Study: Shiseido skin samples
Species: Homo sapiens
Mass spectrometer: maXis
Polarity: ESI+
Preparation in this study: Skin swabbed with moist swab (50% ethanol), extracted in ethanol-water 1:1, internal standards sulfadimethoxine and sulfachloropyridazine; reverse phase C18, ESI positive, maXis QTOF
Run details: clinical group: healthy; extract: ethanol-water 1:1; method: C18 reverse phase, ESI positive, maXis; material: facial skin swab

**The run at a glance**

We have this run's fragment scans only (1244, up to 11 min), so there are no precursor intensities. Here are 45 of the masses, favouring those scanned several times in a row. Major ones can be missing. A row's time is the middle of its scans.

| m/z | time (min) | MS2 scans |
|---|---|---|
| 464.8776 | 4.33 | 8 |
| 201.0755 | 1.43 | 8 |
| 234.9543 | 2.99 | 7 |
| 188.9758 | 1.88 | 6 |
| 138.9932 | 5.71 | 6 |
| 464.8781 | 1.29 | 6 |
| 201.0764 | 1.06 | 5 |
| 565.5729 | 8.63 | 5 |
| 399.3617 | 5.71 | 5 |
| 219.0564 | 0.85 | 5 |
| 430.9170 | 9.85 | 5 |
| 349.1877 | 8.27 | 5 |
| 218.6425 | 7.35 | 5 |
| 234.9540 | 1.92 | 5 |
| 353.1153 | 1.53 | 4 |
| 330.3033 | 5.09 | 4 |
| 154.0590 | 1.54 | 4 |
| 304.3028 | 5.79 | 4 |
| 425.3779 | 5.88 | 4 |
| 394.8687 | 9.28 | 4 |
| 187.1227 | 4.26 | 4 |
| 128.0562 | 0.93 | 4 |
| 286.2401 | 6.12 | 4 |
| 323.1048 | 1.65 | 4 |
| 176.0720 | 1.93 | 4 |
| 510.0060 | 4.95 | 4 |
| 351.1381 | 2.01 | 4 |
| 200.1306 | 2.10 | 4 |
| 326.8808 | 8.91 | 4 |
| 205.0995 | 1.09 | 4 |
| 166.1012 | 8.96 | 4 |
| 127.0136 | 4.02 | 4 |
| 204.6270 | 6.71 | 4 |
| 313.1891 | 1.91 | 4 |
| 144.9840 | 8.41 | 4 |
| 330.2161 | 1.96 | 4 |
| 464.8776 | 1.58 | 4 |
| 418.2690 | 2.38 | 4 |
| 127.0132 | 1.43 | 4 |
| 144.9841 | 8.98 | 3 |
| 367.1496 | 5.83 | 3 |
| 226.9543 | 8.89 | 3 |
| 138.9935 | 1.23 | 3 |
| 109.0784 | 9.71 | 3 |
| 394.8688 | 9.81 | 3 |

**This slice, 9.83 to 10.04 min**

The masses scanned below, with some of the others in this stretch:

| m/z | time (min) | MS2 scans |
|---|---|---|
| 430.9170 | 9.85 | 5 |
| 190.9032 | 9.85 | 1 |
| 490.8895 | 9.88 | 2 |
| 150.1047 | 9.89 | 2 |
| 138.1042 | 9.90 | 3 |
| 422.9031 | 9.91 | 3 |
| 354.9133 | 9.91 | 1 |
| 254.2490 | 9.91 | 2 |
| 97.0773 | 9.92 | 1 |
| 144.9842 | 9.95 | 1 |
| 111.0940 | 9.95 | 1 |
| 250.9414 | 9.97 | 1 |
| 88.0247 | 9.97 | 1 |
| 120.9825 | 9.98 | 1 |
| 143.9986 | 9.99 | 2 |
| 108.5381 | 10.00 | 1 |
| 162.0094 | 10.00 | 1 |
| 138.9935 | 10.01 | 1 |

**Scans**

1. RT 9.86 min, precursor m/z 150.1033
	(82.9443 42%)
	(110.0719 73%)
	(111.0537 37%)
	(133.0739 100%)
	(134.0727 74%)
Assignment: Ion formula probably C8H12N3+. This scan alone may not settle the call.

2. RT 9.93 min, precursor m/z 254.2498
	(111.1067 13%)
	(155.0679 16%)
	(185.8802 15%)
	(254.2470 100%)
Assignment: Ion formula probably C16H32NO+. This scan alone may not settle the call.

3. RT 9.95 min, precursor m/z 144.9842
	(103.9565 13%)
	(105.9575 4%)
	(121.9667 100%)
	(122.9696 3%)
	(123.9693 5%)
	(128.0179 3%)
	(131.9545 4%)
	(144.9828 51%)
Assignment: Ion formula probably C5H2N2NaS+. This scan alone may not settle the call. Some main peaks are unassigned, so the spectrum may be mixed.

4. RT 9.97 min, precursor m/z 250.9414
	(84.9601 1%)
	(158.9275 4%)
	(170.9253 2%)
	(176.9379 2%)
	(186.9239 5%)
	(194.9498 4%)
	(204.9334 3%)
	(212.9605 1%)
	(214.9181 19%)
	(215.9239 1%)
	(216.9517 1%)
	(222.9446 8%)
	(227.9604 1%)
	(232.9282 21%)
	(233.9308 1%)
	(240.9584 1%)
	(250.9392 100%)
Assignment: Likely inorganic or metal-containing ion.

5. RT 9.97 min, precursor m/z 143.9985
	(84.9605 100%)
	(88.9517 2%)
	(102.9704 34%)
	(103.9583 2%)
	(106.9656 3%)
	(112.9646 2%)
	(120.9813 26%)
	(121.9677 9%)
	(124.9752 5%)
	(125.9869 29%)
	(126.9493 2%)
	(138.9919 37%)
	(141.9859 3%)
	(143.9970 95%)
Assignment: Likely inorganic or metal-containing ion.

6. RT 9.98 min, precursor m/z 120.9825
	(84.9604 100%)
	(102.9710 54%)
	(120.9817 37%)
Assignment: Losses from the precursor: H2O to 102.9710, 2 H2O to 84.9604. No confident formula. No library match.

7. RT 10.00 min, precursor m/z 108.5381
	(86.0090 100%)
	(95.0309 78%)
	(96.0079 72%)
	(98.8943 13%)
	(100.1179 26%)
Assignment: Likely inorganic or metal-containing ion. This scan alone may not settle the call.

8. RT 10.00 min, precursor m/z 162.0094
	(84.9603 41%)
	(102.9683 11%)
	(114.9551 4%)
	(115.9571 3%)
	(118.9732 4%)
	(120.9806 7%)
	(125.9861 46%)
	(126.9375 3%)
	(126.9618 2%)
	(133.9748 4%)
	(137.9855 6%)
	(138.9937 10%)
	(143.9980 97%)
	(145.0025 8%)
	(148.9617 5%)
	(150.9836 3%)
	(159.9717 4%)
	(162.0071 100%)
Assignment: Likely inorganic or metal-containing ion.

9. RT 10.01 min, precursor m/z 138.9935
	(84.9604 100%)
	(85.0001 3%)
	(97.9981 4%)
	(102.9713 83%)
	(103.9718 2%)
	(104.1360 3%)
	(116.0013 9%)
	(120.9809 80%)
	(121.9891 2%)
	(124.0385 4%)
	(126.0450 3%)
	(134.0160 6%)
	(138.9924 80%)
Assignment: Reads as calcium adduct ion (CaCH7O5+).

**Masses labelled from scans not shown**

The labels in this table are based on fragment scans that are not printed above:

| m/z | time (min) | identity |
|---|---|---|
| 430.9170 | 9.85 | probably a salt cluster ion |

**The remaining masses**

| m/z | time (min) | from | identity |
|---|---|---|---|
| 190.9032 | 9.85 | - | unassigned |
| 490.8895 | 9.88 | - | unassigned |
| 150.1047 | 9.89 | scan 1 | tentatively C8H12N3+ |
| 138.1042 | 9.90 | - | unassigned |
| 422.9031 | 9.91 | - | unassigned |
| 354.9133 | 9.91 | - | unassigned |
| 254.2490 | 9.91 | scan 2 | tentatively C16H32NO+ |
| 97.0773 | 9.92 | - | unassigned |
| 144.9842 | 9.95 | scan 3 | tentatively C5H2N2NaS+ (the spectrum may be mixed) |
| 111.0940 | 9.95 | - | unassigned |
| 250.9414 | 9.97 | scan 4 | probably an inorganic or metal-containing ion |
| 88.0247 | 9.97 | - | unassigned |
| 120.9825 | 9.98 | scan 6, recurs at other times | unassigned (perhaps background, or a peak's tail) |
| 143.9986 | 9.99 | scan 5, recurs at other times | probably an inorganic or metal-containing ion (perhaps background, or a peak's tail) |
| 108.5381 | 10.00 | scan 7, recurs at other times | probably an inorganic or metal-containing ion (perhaps background, or a peak's tail) |
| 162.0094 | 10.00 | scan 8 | probably an inorganic or metal-containing ion |
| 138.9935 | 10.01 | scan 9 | probably a calcium adduct ion |